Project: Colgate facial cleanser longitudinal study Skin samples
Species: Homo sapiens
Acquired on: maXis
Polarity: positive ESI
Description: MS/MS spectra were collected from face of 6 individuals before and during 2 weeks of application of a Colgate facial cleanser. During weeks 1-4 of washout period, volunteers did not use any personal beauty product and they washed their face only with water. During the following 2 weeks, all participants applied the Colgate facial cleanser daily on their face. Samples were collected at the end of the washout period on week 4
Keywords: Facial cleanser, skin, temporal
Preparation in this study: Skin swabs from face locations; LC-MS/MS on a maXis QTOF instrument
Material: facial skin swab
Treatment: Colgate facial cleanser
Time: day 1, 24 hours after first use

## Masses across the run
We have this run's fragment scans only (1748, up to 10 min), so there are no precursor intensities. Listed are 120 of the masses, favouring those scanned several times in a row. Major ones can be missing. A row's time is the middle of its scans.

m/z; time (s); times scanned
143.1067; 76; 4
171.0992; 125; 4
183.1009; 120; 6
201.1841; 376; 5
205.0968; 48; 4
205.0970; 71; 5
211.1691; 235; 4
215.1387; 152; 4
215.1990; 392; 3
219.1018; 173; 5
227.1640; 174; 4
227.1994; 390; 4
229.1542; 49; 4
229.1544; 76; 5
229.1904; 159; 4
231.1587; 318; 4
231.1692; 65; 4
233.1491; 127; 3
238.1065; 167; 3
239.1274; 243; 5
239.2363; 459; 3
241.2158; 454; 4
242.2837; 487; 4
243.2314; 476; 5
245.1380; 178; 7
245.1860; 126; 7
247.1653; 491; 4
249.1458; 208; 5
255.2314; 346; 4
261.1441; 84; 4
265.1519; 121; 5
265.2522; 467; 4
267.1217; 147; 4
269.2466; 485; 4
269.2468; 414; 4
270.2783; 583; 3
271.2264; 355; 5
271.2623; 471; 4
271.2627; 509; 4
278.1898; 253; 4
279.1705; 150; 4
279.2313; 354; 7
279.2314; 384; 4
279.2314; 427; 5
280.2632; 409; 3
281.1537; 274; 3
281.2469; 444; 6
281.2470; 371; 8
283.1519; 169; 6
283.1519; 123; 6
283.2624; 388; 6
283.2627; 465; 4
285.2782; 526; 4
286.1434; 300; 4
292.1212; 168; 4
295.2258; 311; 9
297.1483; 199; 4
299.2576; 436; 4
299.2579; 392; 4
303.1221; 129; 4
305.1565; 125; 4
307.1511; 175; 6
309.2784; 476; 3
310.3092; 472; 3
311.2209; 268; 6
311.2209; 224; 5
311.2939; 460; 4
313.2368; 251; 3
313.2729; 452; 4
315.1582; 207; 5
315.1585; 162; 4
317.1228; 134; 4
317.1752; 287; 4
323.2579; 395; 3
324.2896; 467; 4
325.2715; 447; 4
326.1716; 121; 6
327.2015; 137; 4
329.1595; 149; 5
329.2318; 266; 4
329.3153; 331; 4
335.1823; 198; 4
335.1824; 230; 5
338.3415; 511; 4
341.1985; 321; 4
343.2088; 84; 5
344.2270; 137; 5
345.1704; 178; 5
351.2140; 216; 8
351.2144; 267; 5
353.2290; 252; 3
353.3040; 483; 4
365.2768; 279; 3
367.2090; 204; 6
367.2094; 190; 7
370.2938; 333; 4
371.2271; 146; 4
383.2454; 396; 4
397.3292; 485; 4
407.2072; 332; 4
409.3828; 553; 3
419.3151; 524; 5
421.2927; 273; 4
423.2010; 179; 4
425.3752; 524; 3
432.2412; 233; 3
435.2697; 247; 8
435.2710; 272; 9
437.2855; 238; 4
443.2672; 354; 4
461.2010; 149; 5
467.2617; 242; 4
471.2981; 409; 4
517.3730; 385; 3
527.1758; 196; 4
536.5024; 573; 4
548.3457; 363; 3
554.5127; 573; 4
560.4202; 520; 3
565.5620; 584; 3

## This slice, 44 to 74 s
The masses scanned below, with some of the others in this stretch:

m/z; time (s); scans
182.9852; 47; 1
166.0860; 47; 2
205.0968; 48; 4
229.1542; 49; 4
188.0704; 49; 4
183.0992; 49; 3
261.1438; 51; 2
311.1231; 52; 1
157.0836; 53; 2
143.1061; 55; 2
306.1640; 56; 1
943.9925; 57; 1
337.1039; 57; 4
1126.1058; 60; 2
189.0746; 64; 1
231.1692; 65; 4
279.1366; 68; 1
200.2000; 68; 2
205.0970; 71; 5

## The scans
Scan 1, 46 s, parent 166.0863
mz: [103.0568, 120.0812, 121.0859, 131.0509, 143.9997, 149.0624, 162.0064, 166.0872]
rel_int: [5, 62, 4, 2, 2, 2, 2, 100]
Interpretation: Tentative composition C9H12NO2+. A better scan would help confirm this.
Assigned peaks: 120.0812 = C8H10N+ loss of CH2O2; 166.0872 = C9H12NO2+ precursor

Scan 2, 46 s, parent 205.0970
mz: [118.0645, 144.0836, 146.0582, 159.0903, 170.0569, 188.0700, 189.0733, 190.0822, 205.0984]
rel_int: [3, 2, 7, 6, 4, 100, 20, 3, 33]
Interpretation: [M+H]+ of C11H12N2O2, probably Tryptophan, NC(Cc1c[nH]c2ccccc12)C(=O)O. A better scan would help confirm this.
Assigned peaks: 159.0903 = C10H11N2+ tryptophan immonium; 188.0700 = C11H10NO2+ loss of NH3; 205.0984 = C11H13N2O2+ precursor
Candidates for C11H12N2O2 [M+H]+, with the chance of each: Tryptophan, NC(Cc1c[nH]c2ccccc12)C(=O)O (79%); not listed (21%)

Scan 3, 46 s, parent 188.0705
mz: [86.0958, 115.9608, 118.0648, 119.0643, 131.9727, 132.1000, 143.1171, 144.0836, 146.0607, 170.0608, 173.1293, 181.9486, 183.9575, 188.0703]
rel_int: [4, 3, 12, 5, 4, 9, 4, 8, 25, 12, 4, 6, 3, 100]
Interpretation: Appears at about the same time as scan 2, and the two masses fit one molecule, C11H12N2O2, as [M+H]+ there and [M+H-NH3]+ here. The ion is then C11H10NO2+.

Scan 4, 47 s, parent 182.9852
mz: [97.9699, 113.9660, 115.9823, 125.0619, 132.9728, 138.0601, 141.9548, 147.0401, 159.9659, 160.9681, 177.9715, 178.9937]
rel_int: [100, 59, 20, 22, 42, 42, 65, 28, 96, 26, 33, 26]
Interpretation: Likely inorganic or metal-containing ion. A better scan would help confirm this.

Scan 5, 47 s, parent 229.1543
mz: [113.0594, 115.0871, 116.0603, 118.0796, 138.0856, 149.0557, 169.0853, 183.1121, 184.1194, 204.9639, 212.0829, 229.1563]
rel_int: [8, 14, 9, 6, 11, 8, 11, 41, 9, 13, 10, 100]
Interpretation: Tentative composition C11H21N2O3+.
Assigned peaks: 113.0594 = C6H9O2+; 115.0871 = C5H11N2O+; 169.0853 = C9H13O3+ loss of C2H8N2; 183.1121 = C9H15N2O2+ loss of C2H6O; 229.1563 = C11H21N2O3+ precursor

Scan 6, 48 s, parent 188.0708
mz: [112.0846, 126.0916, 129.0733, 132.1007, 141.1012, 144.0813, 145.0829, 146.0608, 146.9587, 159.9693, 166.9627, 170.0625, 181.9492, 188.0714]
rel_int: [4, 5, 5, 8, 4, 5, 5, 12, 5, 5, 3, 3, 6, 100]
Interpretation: Comes out with scan 2, and together they fit one molecule, C11H12N2O2, as [M+H]+ there and [M+H-NH3]+ here. The ion is then C11H10NO2+.

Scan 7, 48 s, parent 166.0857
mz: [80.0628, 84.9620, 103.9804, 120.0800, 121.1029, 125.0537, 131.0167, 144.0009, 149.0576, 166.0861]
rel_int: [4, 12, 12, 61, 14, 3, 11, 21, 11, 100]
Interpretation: [M+H]+ of C9H11NO2, probably Phenylalanine, NC(Cc1ccccc1)C(=O)O.

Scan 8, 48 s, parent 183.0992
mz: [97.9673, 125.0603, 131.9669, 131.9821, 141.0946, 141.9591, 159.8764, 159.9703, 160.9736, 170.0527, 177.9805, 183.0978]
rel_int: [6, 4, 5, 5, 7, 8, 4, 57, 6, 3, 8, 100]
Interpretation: Likely inorganic or metal-containing ion.

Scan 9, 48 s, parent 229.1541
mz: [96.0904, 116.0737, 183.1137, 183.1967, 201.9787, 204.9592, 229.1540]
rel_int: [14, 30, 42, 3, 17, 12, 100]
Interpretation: Ion formula C11H21N2O3+; adduct and structure open. A better scan would help confirm this.

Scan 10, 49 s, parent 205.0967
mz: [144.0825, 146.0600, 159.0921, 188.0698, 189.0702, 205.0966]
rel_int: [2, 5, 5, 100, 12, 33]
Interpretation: [M+H]+ of C11H12N2O2, probably Tryptophan, NC(Cc1c[nH]c2ccccc12)C(=O)O.
Assigned peaks: 146.0600 = C9H8NO+ loss of C2H5NO; 159.0921 = C10H11N2+ tryptophan immonium; 188.0698 = C11H10NO2+ loss of NH3; 205.0966 = C11H13N2O2+ precursor
Candidates for C11H12N2O2 [M+H]+, with the chance of each: Tryptophan, NC(Cc1c[nH]c2ccccc12)C(=O)O (78%); not listed (22%)

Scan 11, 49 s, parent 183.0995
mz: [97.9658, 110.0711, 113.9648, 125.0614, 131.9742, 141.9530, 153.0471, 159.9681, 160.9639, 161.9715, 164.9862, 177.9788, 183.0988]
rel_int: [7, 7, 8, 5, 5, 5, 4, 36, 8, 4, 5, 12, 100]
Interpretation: Likely inorganic or metal-containing ion. A better scan would help confirm this.

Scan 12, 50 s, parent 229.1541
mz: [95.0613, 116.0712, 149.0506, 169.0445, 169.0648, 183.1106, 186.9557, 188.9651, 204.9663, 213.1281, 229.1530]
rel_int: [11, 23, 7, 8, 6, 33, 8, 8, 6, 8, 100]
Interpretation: Tentative composition C11H21N2O3+.

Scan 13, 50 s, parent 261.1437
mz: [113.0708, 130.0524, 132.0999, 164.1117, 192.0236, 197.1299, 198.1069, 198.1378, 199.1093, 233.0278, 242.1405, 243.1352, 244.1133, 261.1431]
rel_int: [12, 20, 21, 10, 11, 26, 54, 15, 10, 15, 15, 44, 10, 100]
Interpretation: Likely formula C11H20N2O5 ([M+H]+, ion C11H21N2O5+).

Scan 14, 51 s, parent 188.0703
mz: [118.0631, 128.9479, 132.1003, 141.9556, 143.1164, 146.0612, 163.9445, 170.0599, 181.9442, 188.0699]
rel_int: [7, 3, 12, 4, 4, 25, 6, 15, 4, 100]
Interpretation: Elutes with scan 2, and together they fit one molecule, C11H12N2O2, as [M+H]+ there and [M+H-NH3]+ here. So this ion is probably C11H10NO2+.

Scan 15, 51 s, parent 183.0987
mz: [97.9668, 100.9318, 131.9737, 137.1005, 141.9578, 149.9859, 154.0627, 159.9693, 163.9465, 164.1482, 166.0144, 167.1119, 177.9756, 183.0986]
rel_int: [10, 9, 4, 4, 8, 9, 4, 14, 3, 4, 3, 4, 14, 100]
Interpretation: Likely inorganic or metal-containing ion. A better scan would help confirm this.

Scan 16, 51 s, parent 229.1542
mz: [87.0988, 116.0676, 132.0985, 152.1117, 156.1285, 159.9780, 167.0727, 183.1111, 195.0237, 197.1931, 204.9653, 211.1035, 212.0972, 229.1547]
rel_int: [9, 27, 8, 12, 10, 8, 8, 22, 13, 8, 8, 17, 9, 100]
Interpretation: Ion formula C11H21N2O3+; adduct and structure open. A better scan would help confirm this.

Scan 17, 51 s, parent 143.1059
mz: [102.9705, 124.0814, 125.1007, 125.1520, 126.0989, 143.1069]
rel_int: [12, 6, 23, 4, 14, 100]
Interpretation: Likely formula C8H14O2 ([M+H]+, ion C8H15O2+).

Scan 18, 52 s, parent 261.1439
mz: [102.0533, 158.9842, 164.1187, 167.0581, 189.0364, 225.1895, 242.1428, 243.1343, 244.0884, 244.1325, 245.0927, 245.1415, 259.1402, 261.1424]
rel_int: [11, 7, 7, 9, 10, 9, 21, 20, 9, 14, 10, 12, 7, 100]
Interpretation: Ion formula C11H21N2O5+; adduct and structure open. A better scan would help confirm this.

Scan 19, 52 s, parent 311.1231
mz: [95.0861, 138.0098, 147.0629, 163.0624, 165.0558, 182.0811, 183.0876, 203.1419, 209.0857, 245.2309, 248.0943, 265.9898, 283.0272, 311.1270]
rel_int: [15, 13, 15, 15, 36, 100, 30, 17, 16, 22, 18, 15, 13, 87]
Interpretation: Neutral losses: C5H7NO3 to 182.0811. Fragments with one fitting formula: 95.0861 C7H11+. No confident formula. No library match.

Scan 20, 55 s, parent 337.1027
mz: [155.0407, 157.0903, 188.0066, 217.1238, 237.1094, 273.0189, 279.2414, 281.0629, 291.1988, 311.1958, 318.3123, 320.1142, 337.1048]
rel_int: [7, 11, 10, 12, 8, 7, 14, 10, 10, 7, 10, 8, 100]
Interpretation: Tentative composition C18H18NaO5+. This ion alone may not settle the call.

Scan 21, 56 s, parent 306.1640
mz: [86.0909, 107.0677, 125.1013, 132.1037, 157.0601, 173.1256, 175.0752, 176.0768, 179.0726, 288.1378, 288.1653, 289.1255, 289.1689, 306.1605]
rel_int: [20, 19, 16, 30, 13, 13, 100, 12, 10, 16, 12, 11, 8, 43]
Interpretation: Ion formula C12H24N3O6+; adduct and structure open. A better scan would help confirm this.

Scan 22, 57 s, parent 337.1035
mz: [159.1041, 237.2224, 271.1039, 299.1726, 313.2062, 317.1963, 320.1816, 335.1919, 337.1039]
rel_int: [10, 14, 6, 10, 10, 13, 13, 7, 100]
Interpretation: Tentative composition C18H18NaO5+. This ion alone may not settle the call.

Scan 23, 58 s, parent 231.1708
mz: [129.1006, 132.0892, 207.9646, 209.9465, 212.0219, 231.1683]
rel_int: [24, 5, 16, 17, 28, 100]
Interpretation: Tentative composition C11H23N2O3+. A better scan would help confirm this.

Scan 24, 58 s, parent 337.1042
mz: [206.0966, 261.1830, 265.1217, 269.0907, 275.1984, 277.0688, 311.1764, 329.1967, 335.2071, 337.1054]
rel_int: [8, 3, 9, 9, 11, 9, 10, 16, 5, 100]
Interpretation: Ion formula C18H18NaO5+; adduct and structure open. This ion alone may not settle the call.

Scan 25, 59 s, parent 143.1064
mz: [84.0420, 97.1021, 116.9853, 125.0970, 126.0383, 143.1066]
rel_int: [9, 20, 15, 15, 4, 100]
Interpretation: Likely formula C8H14O2 ([M+H]+, ion C8H15O2+).
Assigned peaks: 97.1021 = C7H13+ loss of CH2O2; 125.0970 = C8H13O+ loss of H2O; 143.1066 = C8H15O2+ precursor

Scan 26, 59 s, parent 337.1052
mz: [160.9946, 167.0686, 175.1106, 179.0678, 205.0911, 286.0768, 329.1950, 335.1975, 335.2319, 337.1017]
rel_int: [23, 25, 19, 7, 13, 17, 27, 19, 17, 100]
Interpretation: Tentative composition C18H18NaO5+. This ion alone may not settle the call.

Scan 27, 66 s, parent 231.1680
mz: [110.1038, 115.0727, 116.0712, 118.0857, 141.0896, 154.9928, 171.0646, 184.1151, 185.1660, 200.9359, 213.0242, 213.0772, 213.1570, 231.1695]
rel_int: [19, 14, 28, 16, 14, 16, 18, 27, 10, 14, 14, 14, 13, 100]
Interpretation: Tentative composition C11H23N2O3+. A better scan would help confirm this.

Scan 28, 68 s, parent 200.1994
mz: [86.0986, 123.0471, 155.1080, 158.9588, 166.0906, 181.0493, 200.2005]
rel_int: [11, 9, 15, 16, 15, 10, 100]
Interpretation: Tentative composition C12H26NO+. A better scan would help confirm this.

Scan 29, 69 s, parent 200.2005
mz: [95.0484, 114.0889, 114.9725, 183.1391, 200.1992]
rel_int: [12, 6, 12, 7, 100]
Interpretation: Tentative composition C12H26NO+.

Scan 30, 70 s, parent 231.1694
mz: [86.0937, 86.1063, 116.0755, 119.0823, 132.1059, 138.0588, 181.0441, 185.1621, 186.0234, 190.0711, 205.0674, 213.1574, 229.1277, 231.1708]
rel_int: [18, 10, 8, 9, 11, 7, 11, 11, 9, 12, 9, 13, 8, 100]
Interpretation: Tentative composition C11H23N2O3+. A better scan would help confirm this.

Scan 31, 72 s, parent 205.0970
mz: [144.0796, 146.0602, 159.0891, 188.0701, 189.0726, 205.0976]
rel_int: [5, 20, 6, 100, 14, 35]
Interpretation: [M+H]+ of C11H12N2O2, probably Tryptophan, NC(Cc1c[nH]c2ccccc12)C(=O)O.
Assigned peaks: 144.0796 = C10H10N+ loss of CH3NO2; 146.0602 = C9H8NO+ loss of C2H5NO; 188.0701 = C11H10NO2+ loss of NH3; 205.0976 = C11H13N2O2+ precursor
Candidates for C11H12N2O2 [M+H]+, with the chance of each: Tryptophan, NC(Cc1c[nH]c2ccccc12)C(=O)O (84%); not listed (16%)

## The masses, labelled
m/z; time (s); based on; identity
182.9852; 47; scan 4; probably an inorganic or metal-containing ion
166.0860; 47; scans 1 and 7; likely Phenylalanine, C9H11NO2 [M+H]+
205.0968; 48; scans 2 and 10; likely Tryptophan, C11H12N2O2 [M+H]+
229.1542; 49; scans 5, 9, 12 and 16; tentatively C11H21N2O3+
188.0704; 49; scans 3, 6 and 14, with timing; probably [M+H-NH3]+ of the molecule that gives 205.0968 (likely Tryptophan)
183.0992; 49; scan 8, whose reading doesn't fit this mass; no label
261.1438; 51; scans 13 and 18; probably C11H20N2O5 [M+H]+
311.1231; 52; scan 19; no label
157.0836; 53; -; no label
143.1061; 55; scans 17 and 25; probably C8H14O2 [M+H]+
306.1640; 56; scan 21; probably C12H24N3O6+
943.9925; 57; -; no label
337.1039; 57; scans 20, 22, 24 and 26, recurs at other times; tentatively C18H18NaO5+ (perhaps background, or a peak's tail)
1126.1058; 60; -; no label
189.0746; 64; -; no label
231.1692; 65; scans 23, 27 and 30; tentatively C11H23N2O3+
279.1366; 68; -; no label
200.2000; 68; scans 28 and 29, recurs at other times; tentatively C12H26NO+ (perhaps background, or a peak's tail)
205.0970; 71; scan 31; likely Tryptophan, C11H12N2O2 [M+H]+

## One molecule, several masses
- At 48 s, 2 masses probably come from one molecule, likely Tryptophan (C11H12N2O2): 205.0968 [M+H]+ and 188.0704 [M+H-NH3]+.